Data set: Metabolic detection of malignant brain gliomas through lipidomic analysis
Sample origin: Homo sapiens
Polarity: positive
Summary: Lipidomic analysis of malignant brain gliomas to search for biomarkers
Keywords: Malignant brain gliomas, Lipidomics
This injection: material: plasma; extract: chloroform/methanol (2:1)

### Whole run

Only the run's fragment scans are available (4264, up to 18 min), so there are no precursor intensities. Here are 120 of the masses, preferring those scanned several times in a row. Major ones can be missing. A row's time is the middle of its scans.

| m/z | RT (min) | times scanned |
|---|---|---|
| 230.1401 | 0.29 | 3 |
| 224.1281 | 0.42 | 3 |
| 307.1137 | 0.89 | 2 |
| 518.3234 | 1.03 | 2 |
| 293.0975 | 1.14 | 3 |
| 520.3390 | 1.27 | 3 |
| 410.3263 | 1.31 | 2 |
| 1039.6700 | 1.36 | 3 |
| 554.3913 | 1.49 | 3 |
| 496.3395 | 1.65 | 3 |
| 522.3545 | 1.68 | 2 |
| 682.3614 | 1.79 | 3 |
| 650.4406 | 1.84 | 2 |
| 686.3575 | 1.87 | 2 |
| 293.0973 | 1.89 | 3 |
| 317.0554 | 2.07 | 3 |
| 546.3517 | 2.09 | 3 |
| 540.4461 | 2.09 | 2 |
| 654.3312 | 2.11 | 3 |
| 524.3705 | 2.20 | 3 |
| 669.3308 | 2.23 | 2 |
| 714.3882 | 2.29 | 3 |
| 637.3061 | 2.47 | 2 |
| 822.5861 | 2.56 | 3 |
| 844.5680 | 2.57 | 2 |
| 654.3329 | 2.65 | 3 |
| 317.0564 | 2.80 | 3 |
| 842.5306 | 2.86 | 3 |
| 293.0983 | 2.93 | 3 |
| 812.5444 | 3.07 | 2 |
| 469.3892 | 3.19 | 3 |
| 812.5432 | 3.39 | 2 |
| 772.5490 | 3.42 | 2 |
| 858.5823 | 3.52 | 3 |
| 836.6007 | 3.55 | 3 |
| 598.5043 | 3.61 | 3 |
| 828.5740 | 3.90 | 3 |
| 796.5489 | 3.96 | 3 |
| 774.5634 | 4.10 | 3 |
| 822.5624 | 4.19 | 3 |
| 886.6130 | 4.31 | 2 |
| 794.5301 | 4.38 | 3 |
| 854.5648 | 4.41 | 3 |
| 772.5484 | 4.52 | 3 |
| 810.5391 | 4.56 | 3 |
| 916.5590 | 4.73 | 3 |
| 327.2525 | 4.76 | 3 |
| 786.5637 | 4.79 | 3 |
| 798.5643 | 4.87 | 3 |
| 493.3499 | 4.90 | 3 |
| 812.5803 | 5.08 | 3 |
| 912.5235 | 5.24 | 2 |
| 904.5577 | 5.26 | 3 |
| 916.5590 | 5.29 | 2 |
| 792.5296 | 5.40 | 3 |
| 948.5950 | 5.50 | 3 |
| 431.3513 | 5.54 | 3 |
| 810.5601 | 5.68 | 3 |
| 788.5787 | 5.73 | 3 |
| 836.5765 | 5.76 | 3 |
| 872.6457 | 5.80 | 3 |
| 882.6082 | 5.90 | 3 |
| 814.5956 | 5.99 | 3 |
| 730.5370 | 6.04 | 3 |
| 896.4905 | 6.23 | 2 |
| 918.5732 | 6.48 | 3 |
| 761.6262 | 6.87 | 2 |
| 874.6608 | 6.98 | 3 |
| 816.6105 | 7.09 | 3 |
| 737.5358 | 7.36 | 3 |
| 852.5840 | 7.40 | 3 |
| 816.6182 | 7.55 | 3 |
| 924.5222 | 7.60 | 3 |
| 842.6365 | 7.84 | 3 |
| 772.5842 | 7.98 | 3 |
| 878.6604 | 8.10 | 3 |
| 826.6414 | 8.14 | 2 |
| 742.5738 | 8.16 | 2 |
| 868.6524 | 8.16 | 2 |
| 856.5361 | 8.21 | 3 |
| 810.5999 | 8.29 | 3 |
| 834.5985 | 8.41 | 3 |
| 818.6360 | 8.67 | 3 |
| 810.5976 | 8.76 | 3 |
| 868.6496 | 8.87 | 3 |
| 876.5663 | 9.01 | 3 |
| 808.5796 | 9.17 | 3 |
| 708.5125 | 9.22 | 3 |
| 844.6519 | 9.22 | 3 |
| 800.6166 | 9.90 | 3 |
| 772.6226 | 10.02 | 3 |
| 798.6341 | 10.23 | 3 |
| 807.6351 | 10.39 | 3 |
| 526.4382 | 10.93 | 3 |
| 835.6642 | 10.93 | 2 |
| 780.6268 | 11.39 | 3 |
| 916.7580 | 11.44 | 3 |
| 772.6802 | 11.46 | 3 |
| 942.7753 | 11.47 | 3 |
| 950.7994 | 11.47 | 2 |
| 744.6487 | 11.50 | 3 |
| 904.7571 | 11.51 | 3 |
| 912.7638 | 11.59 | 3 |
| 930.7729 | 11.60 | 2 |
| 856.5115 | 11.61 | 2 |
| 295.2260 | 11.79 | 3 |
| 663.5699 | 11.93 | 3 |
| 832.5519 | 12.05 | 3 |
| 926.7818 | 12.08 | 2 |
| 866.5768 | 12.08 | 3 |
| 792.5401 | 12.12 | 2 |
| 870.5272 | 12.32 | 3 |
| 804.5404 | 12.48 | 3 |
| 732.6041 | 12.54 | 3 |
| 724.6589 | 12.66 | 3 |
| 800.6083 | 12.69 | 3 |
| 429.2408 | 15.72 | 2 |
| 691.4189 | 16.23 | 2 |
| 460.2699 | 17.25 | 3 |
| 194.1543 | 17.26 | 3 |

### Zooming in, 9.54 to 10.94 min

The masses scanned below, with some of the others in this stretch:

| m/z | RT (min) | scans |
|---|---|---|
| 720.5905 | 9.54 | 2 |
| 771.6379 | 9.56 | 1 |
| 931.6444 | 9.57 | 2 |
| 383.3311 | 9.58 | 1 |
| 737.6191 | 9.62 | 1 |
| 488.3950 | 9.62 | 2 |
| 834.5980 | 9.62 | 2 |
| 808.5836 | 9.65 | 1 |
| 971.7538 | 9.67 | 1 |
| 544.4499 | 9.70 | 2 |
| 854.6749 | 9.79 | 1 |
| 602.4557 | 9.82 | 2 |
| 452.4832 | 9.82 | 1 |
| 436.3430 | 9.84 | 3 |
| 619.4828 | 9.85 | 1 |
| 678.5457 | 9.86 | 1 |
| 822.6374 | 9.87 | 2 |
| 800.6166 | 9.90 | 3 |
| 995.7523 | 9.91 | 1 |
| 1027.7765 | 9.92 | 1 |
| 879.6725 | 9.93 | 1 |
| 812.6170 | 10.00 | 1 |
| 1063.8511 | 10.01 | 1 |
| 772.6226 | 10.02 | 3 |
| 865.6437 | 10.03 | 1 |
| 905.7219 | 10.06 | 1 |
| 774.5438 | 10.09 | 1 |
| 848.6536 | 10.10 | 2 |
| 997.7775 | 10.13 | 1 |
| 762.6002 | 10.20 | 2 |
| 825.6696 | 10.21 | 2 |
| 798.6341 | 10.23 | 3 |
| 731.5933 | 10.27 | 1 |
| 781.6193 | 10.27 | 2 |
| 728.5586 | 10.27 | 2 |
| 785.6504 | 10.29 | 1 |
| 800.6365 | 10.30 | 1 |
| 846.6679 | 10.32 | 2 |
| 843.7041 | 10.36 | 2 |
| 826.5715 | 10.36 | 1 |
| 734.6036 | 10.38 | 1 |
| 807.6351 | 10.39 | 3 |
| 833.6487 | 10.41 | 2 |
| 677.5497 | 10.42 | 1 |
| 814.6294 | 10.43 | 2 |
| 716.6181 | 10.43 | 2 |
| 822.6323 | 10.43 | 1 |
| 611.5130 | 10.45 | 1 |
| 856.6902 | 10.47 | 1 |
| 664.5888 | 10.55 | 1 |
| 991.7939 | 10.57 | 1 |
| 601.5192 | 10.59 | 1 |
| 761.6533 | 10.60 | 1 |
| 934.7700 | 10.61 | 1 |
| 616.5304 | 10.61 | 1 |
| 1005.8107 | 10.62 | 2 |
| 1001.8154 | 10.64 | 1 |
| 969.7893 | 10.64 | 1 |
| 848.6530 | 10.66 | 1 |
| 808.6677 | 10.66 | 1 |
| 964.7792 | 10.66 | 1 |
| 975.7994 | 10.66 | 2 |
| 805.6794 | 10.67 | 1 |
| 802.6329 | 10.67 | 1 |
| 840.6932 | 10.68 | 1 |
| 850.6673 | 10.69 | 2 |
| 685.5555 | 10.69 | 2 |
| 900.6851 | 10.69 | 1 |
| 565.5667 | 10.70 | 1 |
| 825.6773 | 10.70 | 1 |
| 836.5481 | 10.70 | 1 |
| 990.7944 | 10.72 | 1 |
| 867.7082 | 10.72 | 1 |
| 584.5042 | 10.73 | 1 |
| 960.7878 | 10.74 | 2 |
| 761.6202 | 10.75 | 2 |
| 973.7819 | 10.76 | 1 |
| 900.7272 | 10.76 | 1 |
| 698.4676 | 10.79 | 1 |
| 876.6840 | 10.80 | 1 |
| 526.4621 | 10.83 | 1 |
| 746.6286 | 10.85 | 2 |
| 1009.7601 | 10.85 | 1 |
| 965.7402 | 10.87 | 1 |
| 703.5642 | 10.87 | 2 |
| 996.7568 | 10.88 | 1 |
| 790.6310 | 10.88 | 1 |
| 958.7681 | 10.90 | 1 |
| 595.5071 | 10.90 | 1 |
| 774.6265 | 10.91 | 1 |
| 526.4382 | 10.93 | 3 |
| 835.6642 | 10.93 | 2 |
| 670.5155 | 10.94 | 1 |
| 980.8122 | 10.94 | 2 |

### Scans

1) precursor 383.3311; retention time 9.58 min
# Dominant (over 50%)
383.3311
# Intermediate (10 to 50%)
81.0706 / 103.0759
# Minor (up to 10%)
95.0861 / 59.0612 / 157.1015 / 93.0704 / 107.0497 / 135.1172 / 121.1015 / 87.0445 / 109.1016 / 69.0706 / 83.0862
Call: C27H43O+; most likely C27H42O as [M+H]+. No structure assigned. Estimated probability 0.70. Likely class: Steroids and steroid derivatives.
Assigned peaks:
- 69.0706: C5H9+
- 81.0706: C6H9+
- 83.0862: C6H11+
- 93.0704: C7H9+
- 95.0861: C7H11+
- 107.0497: C7H7O+
- 109.1016: C8H13+
- 121.1015: C9H13+
- 135.1172: C10H15+
- 157.1015: C12H13+
- 383.3311: C27H43O+ precursor
Chance of each structure for C27H42O [M+H]+:
- 3,5-cholestadien-7-one, CC(C)CCCC(C)C1CCC2C3C(=O)C=C4C=CCCC4(C)C3CCC12C (20%)
- CC(C)CCCC(C)C1CCC2C3=CC=C4CC(=O)CCC4(C)C3CCC21C (13%)
- CC(C)CCCC(C)C1CCC2C3C(C=O)=C4C=CCCC4(C)C3CCC12C (6%)
- CC(C)CCCC(C)C1CCC2C3CC(=O)C4=CC=CCC4(C)C3CCC12C (3%)
- other (58%)

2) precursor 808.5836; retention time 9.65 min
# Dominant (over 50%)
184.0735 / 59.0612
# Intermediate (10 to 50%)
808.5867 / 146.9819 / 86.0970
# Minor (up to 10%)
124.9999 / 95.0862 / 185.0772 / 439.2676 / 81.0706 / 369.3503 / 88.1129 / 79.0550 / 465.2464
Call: Tentative composition C44H84NNaO8P+. Estimated probability 0.76. Likely class: Glycerophospholipids. A better scan would help confirm this.
Assigned peaks:
- 86.0970: C5H12N+
- 95.0862: C7H11+
- 146.9819: C2H5NaO4P+
- 808.5867: C44H84NNaO8P+ precursor

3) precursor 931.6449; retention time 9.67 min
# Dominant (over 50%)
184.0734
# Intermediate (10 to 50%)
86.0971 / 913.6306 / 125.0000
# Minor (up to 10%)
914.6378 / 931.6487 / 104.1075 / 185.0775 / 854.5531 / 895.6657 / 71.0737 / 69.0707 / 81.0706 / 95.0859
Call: By mass alone: 104.1075 C5H14NO+, 86.0971 C5H12N+. No formula scored well. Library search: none.

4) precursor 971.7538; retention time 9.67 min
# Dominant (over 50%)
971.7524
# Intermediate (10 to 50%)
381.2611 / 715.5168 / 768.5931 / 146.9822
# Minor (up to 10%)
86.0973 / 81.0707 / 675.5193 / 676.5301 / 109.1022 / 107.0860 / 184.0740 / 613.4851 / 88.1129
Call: By mass alone: 109.1022 C8H13+, 107.0860 C8H11+, 88.1129 C5H14N+, 86.0973 C5H12N+, 81.0707 C6H9+. No formula scored well. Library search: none.

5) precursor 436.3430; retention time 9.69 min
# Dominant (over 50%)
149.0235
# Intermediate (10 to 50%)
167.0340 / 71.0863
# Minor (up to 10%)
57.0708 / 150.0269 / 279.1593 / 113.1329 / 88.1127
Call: C26H46NO4+; most likely C26H42O4 as [M+NH4]+. No structure assigned. Estimated probability 0.93. Likely class: Benzene and substituted derivatives.
Assigned peaks:
- 57.0708: C4H9+
- 71.0863: C5H11+
- 149.0235: C8H5O3+
- 167.0340: C8H7O4+
- 279.1593: C16H23O4+ (loss of C10H23N)
Chance of each structure for C26H42O4 [M+NH4]+:
- Dinonyl phthalate, CCCCCCCCCOC(=O)c1ccccc1C(=O)OCCCCCCCCC (11%)
- Octyl decyl phthalate, CCCCCCCCCCOC(=O)c1ccccc1C(=O)OCCCCCCCC (5%)
- 1-O-heptyl 2-O-undecyl benzene-1,2-dicarboxylate, CCCCCCCCCCCOC(=O)c1ccccc1C(=O)OCCCCCCC (4%)
- bis(2-ethylheptyl) benzene-1,2-dicarboxylate, CCCCCC(CC)COC(=O)c1ccccc1C(=O)OCC(CC)CCCCC (3%)
- other (77%)

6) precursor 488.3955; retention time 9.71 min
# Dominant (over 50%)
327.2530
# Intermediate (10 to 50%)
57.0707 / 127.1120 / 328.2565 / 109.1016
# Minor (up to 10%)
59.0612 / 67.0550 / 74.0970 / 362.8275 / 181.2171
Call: Tentative composition C27H54NO6+.
Assigned peaks:
- 57.0707: C4H9+
- 67.0550: C5H7+
- 109.1016: C8H13+
- 127.1120: C8H15O+
- 327.2530: C19H35O4+ (loss of C8H19NO2)

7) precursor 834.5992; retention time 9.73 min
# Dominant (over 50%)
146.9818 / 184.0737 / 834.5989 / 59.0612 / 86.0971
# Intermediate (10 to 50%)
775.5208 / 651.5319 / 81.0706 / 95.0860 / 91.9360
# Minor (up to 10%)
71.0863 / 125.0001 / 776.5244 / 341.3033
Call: Tentative composition C46H86NNaO8P+. Estimated probability 0.63. Likely class: Glycerophospholipids.
Assigned peaks:
- 71.0863: C5H11+
- 81.0706: C6H9+
- 86.0971: C5H12N+
- 95.0860: C7H11+
- 146.9818: C2H5NaO4P+
- 834.5989: C46H86NNaO8P+ precursor

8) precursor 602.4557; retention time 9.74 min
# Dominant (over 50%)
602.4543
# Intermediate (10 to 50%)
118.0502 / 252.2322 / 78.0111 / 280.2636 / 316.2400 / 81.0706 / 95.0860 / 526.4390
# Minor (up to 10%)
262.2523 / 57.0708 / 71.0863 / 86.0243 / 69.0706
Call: By mass alone: 118.0502 C4H8NO3+, 95.0860 C7H11+, 86.0243 C3H4NO2+, 81.0706 C6H9+, 71.0863 C5H11+, 69.0706 C5H9+, 57.0708 C4H9+. Candidate ion formulas, none certain: C40H60NO3+, score 0.42. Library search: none.

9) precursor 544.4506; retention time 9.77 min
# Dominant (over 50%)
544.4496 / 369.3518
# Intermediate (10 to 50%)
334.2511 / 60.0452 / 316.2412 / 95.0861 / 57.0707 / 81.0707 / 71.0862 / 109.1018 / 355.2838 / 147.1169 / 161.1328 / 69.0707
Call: By mass alone: 161.1328 C12H17+, 147.1169 C11H15+, 109.1018 C8H13+, 95.0861 C7H11+, 81.0707 C6H9+, 71.0862 C5H11+, 69.0707 C5H9+, 60.0452 C2H6NO+, 57.0707 C4H9+. No formula scored well. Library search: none.

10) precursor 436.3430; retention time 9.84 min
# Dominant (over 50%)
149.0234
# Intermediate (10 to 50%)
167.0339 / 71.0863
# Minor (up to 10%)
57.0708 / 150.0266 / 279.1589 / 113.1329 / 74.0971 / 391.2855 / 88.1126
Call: C26H46NO4+; most likely C26H42O4 as [M+NH4]+. No structure assigned. Estimated probability 0.93. Likely class: Benzene and substituted derivatives.
Assigned peaks:
- 57.0708: C4H9+
- 71.0863: C5H11+
- 149.0234: C8H5O3+
- 167.0339: C8H7O4+
- 279.1589: C16H23O4+ (loss of C10H23N)
Chance of each structure for C26H42O4 [M+NH4]+:
- Dinonyl phthalate, CCCCCCCCCOC(=O)c1ccccc1C(=O)OCCCCCCCCC (11%)
- Octyl decyl phthalate, CCCCCCCCCCOC(=O)c1ccccc1C(=O)OCCCCCCCC (5%)
- 1-O-heptyl 2-O-undecyl benzene-1,2-dicarboxylate, CCCCCCCCCCCOC(=O)c1ccccc1C(=O)OCCCCCCC (4%)
- bis(2-ethylheptyl) benzene-1,2-dicarboxylate, CCCCCC(CC)COC(=O)c1ccccc1C(=O)OCC(CC)CCCCC (3%)
- other (77%)

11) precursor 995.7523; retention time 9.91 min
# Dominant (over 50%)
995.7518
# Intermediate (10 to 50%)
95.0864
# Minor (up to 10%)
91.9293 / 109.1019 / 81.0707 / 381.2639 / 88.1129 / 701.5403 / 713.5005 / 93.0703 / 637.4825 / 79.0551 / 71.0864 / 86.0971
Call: By mass alone: 109.1019 C8H13+, 95.0864 C7H11+, 93.0703 C7H9+, 88.1129 C5H14N+, 86.0971 C5H12N+, 81.0707 C6H9+, 79.0551 C6H7+, 71.0864 C5H11+. No formula scored well. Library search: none.

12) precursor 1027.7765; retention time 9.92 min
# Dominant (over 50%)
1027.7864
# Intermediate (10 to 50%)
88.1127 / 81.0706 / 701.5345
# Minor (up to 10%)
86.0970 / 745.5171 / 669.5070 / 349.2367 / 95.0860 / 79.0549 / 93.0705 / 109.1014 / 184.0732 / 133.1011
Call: By mass alone: 133.1011 C10H13+, 109.1014 C8H13+, 95.0860 C7H11+, 93.0705 C7H9+, 88.1127 C5H14N+, 86.0970 C5H12N+, 81.0706 C6H9+, 79.0549 C6H7+. No formula scored well. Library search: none.

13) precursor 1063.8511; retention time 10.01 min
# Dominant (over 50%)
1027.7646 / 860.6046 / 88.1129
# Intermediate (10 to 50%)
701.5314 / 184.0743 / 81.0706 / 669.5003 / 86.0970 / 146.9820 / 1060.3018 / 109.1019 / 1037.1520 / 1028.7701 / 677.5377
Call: By mass alone: 109.1019 C8H13+, 88.1129 C5H14N+, 86.0970 C5H12N+, 81.0706 C6H9+. No formula scored well. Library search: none.

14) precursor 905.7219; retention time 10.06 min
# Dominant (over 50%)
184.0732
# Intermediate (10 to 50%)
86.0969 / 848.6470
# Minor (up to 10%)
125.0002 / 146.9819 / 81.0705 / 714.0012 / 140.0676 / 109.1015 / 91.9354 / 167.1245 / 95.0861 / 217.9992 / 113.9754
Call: By mass alone: 86.0969 C5H12N+, 81.0705 C6H9+. No formula scored well. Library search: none.

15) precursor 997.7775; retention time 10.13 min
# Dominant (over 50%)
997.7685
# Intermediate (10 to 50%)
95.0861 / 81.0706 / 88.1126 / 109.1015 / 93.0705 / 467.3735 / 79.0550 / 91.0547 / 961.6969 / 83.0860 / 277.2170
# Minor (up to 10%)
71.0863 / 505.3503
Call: By mass alone: 109.1015 C8H13+, 95.0861 C7H11+, 93.0705 C7H9+, 91.0547 C7H7+, 88.1126 C5H14N+, 83.0860 C6H11+, 81.0706 C6H9+, 79.0550 C6H7+, 71.0863 C5H11+. No formula scored well. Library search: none.

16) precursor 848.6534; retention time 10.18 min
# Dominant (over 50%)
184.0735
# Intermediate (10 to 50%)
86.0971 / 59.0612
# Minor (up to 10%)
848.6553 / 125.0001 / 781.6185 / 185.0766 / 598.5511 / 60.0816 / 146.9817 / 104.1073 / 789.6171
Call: C50H91NO7P+; most likely C50H90NO7P as [M+H]+. No structure assigned. Estimated probability 0.86.
Assigned peaks:
- 86.0971: C5H12N+
- 125.0001: C2H6O4P+
- 781.6185: C46H86O7P+ (loss of C4H5N)
- 848.6553: C50H91NO7P+ precursor

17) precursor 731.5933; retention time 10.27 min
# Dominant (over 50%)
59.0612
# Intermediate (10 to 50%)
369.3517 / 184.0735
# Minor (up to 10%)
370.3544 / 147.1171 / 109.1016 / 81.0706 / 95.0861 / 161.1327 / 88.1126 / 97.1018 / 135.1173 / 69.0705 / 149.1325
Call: By mass alone: 147.1171 C11H15+, 109.1016 C8H13+, 95.0861 C7H11+, 81.0706 C6H9+, 59.0612 C2H7N2+. Candidate ion formulas, none certain: C44H79N2O6+, score 0.13. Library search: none.

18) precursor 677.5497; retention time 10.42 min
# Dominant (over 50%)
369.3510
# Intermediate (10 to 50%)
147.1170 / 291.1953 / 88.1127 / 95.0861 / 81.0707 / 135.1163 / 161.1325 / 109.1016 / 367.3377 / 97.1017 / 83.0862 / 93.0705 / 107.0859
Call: By mass alone: 161.1325 C12H17+, 147.1170 C11H15+, 109.1016 C8H13+, 107.0859 C8H11+, 97.1017 C7H13+, 95.0861 C7H11+, 93.0705 C7H9+, 88.1127 C5H14N+, 83.0862 C6H11+, 81.0707 C6H9+. No formula scored well. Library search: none.

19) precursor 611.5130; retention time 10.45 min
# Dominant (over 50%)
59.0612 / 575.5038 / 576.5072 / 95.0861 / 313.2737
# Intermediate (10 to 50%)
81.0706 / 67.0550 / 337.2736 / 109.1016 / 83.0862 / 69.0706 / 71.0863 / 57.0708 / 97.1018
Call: By mass alone: 109.1016 C8H13+, 97.1018 C7H13+, 95.0861 C7H11+, 83.0862 C6H11+, 81.0706 C6H9+, 71.0863 C5H11+, 69.0706 C5H9+, 67.0550 C5H7+, 59.0612 C2H7N2+, 57.0708 C4H9+. No formula scored well. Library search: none.

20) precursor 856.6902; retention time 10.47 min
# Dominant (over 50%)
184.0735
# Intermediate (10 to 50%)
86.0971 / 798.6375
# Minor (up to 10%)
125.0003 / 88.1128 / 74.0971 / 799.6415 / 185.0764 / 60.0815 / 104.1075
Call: By mass alone: 88.1128 C5H14N+, 86.0971 C5H12N+, 74.0971 C4H12N+. No formula scored well. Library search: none.

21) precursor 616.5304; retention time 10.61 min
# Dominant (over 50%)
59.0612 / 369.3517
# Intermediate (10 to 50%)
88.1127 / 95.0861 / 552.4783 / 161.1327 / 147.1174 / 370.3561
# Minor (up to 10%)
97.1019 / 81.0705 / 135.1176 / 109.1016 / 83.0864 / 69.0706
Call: By mass alone: 161.1327 C12H17+, 147.1174 C11H15+, 135.1176 C10H15+, 109.1016 C8H13+, 97.1019 C7H13+, 95.0861 C7H11+, 88.1127 C5H14N+, 83.0864 C6H11+, 81.0705 C6H9+, 69.0706 C5H9+, 59.0612 C2H7N2+. No formula scored well. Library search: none.

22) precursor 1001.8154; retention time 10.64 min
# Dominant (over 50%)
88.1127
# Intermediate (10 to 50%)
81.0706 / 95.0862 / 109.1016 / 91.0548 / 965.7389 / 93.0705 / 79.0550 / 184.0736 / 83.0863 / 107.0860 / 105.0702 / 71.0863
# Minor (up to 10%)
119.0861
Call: By mass alone: 119.0861 C9H11+, 109.1016 C8H13+, 107.0860 C8H11+, 105.0702 C8H9+, 95.0862 C7H11+, 93.0705 C7H9+, 91.0548 C7H7+, 88.1127 C5H14N+, 83.0863 C6H11+, 81.0706 C6H9+, 79.0550 C6H7+, 71.0863 C5H11+. No formula scored well. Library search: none.

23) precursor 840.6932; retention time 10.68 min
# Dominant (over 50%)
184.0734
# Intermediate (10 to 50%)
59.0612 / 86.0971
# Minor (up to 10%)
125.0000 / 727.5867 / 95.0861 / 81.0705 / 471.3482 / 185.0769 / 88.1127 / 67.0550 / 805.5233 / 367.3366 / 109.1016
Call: Tentative composition C48H95N3O6P+. This ion alone may not settle the call. Estimated probability 0.77.
Assigned peaks:
- 59.0612: C2H7N2+
- 67.0550: C5H7+
- 81.0705: C6H9+
- 86.0971: C5H12N+
- 88.1127: C5H14N+
- 95.0861: C7H11+
- 125.0000: C2H6O4P+

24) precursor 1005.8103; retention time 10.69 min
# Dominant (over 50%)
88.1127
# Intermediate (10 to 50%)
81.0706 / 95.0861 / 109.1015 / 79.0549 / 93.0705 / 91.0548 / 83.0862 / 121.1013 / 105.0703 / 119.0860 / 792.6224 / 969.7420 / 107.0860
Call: By mass alone: 121.1013 C9H13+, 119.0860 C9H11+, 109.1015 C8H13+, 107.0860 C8H11+, 105.0703 C8H9+, 95.0861 C7H11+, 93.0705 C7H9+, 91.0548 C7H7+, 88.1127 C5H14N+, 83.0862 C6H11+, 81.0706 C6H9+, 79.0549 C6H7+. No formula scored well. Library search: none.

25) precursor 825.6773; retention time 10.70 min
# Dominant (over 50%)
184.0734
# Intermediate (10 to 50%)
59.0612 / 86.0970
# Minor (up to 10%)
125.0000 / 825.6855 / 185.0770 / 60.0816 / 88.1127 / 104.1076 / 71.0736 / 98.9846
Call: A weak lead: SM 43:3;O2, C48H93N2O6P, [M+H]+. This ion alone may not settle the call. Estimated probability 0.63.
Assigned peaks:
- 59.0612: C2H7N2+
- 86.0970: C5H12N+
- 125.0000: C2H6O4P+
- 825.6855: C48H94N2O6P+ precursor

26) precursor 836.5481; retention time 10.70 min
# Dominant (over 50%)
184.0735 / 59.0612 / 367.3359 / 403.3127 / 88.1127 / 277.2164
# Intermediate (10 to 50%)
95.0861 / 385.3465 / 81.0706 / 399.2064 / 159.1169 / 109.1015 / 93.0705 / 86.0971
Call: By mass alone: 159.1169 C12H15+, 109.1015 C8H13+, 95.0861 C7H11+, 93.0705 C7H9+, 88.1127 C5H14N+, 86.0971 C5H12N+, 81.0706 C6H9+, 59.0612 C2H7N2+. No formula scored well. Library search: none.

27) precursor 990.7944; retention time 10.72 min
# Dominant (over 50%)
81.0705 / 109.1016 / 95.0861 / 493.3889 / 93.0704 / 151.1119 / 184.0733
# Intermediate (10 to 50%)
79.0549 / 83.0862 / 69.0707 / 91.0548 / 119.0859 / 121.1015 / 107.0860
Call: By mass alone: 121.1015 C9H13+, 119.0859 C9H11+, 109.1016 C8H13+, 107.0860 C8H11+, 95.0861 C7H11+, 93.0704 C7H9+, 91.0548 C7H7+, 83.0862 C6H11+, 81.0705 C6H9+, 79.0549 C6H7+, 69.0707 C5H9+. No formula scored well. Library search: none.

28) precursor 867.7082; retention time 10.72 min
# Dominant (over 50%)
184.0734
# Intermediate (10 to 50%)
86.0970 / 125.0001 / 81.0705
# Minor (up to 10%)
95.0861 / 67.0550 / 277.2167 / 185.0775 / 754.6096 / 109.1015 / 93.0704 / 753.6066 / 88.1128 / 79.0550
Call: By mass alone: 109.1015 C8H13+, 95.0861 C7H11+, 93.0704 C7H9+, 88.1128 C5H14N+, 86.0970 C5H12N+, 81.0705 C6H9+, 67.0550 C5H7+. No formula scored well. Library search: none.

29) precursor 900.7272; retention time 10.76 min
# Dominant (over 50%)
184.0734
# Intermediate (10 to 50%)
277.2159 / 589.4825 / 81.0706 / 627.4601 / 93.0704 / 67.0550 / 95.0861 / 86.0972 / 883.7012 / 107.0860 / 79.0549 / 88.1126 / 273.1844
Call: Mass differences fit NH3 to 883.7012. By mass alone: 107.0860 C8H11+, 95.0861 C7H11+, 93.0704 C7H9+, 88.1126 C5H14N+, 86.0972 C5H12N+, 81.0706 C6H9+, 79.0549 C6H7+, 67.0550 C5H7+. No formula scored well. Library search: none.

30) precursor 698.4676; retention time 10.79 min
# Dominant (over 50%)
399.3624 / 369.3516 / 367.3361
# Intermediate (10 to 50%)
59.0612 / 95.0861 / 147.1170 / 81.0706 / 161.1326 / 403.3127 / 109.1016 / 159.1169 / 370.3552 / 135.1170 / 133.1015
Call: By mass alone: 161.1326 C12H17+, 159.1169 C12H15+, 147.1170 C11H15+, 135.1170 C10H15+, 133.1015 C10H13+, 109.1016 C8H13+, 95.0861 C7H11+, 81.0706 C6H9+, 59.0612 C2H7N2+. No formula scored well. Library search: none.

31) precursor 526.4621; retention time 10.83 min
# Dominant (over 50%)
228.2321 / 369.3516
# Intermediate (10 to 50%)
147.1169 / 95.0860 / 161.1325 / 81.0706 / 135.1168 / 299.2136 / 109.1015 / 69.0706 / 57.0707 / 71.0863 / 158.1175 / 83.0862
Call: Tentative composition C35H60NO2+. Estimated probability 0.70.
Assigned peaks:
- 57.0707: C4H9+
- 69.0706: C5H9+
- 71.0863: C5H11+
- 81.0706: C6H9+
- 83.0862: C6H11+
- 95.0860: C7H11+
- 109.1015: C8H13+
- 135.1168: C10H15+
- 147.1169: C11H15+
- 158.1175: C8H16NO2+
- 161.1325: C12H17+
- 228.2321: C14H30NO+
- 369.3516: C27H45+ (loss of C8H15NO2)

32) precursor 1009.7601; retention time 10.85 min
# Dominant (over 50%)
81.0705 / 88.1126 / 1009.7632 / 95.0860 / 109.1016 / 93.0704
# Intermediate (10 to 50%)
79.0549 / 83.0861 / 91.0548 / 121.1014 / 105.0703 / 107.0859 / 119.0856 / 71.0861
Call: By mass alone: 121.1014 C9H13+, 119.0856 C9H11+, 109.1016 C8H13+, 107.0859 C8H11+, 105.0703 C8H9+, 95.0860 C7H11+, 93.0704 C7H9+, 91.0548 C7H7+, 88.1126 C5H14N+, 83.0861 C6H11+, 81.0705 C6H9+, 79.0549 C6H7+, 71.0861 C5H11+. No formula scored well. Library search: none.

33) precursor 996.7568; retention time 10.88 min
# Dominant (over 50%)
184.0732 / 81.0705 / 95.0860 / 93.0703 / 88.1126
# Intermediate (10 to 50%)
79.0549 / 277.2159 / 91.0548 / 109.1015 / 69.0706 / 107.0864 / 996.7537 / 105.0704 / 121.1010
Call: By mass alone: 121.1010 C9H13+, 109.1015 C8H13+, 107.0864 C8H11+, 105.0704 C8H9+, 95.0860 C7H11+, 93.0703 C7H9+, 91.0548 C7H7+, 88.1126 C5H14N+, 81.0705 C6H9+, 79.0549 C6H7+, 69.0706 C5H9+. No formula scored well. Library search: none.

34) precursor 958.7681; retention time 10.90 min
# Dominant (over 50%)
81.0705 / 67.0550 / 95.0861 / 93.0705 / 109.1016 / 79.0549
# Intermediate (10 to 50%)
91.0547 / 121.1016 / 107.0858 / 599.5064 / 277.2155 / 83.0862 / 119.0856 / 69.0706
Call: By mass alone: 121.1016 C9H13+, 119.0856 C9H11+, 109.1016 C8H13+, 107.0858 C8H11+, 95.0861 C7H11+, 93.0705 C7H9+, 91.0547 C7H7+, 83.0862 C6H11+, 81.0705 C6H9+, 79.0549 C6H7+, 69.0706 C5H9+, 67.0550 C5H7+. No formula scored well. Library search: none.

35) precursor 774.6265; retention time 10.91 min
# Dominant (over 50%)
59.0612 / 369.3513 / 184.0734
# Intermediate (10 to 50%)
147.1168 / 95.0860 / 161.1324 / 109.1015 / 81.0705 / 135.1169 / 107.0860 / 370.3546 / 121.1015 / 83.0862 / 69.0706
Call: By mass alone: 161.1324 C12H17+, 147.1168 C11H15+, 135.1169 C10H15+, 121.1015 C9H13+, 109.1015 C8H13+, 107.0860 C8H11+, 95.0860 C7H11+, 83.0862 C6H11+, 81.0705 C6H9+, 69.0706 C5H9+, 59.0612 C2H7N2+. No formula scored well. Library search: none.

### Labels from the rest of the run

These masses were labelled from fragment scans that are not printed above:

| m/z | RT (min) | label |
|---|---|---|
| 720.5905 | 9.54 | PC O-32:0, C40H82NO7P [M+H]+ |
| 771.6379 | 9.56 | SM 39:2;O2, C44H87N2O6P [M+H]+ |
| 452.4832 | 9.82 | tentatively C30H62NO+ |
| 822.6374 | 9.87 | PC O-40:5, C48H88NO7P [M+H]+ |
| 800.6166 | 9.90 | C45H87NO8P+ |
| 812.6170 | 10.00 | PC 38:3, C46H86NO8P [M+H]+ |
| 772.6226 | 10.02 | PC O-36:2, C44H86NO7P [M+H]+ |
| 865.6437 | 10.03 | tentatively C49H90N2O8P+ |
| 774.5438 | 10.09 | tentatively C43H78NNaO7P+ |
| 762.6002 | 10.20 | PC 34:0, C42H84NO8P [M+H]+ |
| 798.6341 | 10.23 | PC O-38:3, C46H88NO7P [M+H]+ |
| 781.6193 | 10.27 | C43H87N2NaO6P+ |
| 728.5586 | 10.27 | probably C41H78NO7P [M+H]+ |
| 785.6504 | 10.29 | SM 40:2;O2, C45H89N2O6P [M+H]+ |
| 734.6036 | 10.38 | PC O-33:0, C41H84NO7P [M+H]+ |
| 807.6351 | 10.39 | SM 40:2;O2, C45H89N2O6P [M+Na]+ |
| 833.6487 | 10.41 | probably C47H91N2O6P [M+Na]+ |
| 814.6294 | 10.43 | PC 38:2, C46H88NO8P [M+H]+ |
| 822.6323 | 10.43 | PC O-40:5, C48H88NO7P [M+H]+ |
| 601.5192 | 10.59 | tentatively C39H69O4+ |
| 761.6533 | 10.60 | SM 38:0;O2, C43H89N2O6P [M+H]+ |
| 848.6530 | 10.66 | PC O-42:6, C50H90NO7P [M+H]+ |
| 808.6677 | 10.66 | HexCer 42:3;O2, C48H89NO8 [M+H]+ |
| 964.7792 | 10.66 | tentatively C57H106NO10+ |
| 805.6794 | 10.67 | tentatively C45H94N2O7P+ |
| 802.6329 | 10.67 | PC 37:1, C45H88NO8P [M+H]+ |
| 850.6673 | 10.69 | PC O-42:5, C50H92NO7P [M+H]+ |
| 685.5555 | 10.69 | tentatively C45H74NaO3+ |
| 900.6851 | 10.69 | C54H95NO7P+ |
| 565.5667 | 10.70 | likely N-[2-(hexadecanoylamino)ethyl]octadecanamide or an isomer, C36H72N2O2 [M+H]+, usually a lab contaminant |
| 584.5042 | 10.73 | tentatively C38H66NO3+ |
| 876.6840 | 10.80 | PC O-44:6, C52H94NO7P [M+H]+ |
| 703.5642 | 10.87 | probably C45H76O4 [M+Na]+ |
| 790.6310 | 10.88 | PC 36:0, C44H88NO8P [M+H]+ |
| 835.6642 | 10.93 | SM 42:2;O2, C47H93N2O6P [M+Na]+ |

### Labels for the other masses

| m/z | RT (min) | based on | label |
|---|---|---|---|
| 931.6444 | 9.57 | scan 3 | unknown |
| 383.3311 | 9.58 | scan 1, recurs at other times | probably C27H42O [M+H]+ (perhaps background, or a peak's tail) |
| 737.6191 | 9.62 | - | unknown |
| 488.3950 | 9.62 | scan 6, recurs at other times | tentatively C27H54NO6+ (perhaps background, or a peak's tail) |
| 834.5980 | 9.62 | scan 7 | tentatively C46H86NNaO8P+ |
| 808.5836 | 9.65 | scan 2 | tentatively C44H84NNaO8P+ |
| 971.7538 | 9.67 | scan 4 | unknown |
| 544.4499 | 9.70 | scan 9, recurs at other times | unknown (perhaps background, or a peak's tail) |
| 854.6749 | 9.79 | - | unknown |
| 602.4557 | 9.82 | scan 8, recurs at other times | unknown (perhaps background, or a peak's tail) |
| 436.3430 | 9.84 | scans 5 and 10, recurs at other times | probably C26H42O4 [M+NH4]+ (perhaps background, or a peak's tail) |
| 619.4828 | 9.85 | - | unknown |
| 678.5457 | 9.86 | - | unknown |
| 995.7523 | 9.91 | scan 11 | unknown |
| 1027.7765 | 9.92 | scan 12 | unknown |
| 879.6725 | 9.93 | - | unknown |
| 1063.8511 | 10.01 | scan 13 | unknown |
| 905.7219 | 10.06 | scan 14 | unknown |
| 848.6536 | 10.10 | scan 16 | probably C50H90NO7P [M+H]+ |
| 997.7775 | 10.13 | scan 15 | unknown |
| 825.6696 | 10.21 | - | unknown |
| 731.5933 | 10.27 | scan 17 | unknown |
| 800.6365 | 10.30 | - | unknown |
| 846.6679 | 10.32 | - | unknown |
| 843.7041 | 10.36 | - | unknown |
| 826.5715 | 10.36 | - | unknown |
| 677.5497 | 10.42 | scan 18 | unknown |
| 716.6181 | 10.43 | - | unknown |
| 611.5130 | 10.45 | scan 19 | unknown |
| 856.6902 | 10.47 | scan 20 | unknown |
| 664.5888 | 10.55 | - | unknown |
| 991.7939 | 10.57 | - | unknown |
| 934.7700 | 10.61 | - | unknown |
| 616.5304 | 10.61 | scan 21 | unknown |
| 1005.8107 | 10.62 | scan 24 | unknown |
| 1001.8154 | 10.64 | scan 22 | unknown |
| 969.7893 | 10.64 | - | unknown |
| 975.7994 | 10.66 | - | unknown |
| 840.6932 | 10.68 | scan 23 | tentatively C48H95N3O6P+ |
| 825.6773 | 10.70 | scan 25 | tentatively SM 43:3;O2, C48H93N2O6P [M+H]+ |
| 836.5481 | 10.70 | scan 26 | unknown |
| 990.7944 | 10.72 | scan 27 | unknown |
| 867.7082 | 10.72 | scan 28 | unknown |
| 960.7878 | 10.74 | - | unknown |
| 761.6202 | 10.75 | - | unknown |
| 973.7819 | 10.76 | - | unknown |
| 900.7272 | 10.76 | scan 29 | unknown |
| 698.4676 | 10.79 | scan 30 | unknown |
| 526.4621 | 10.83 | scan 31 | tentatively C35H60NO2+ |
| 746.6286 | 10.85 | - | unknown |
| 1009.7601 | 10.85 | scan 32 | unknown |
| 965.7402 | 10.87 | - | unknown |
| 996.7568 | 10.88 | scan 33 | unknown |
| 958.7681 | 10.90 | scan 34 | unknown |
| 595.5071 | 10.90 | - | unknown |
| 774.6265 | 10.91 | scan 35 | unknown |
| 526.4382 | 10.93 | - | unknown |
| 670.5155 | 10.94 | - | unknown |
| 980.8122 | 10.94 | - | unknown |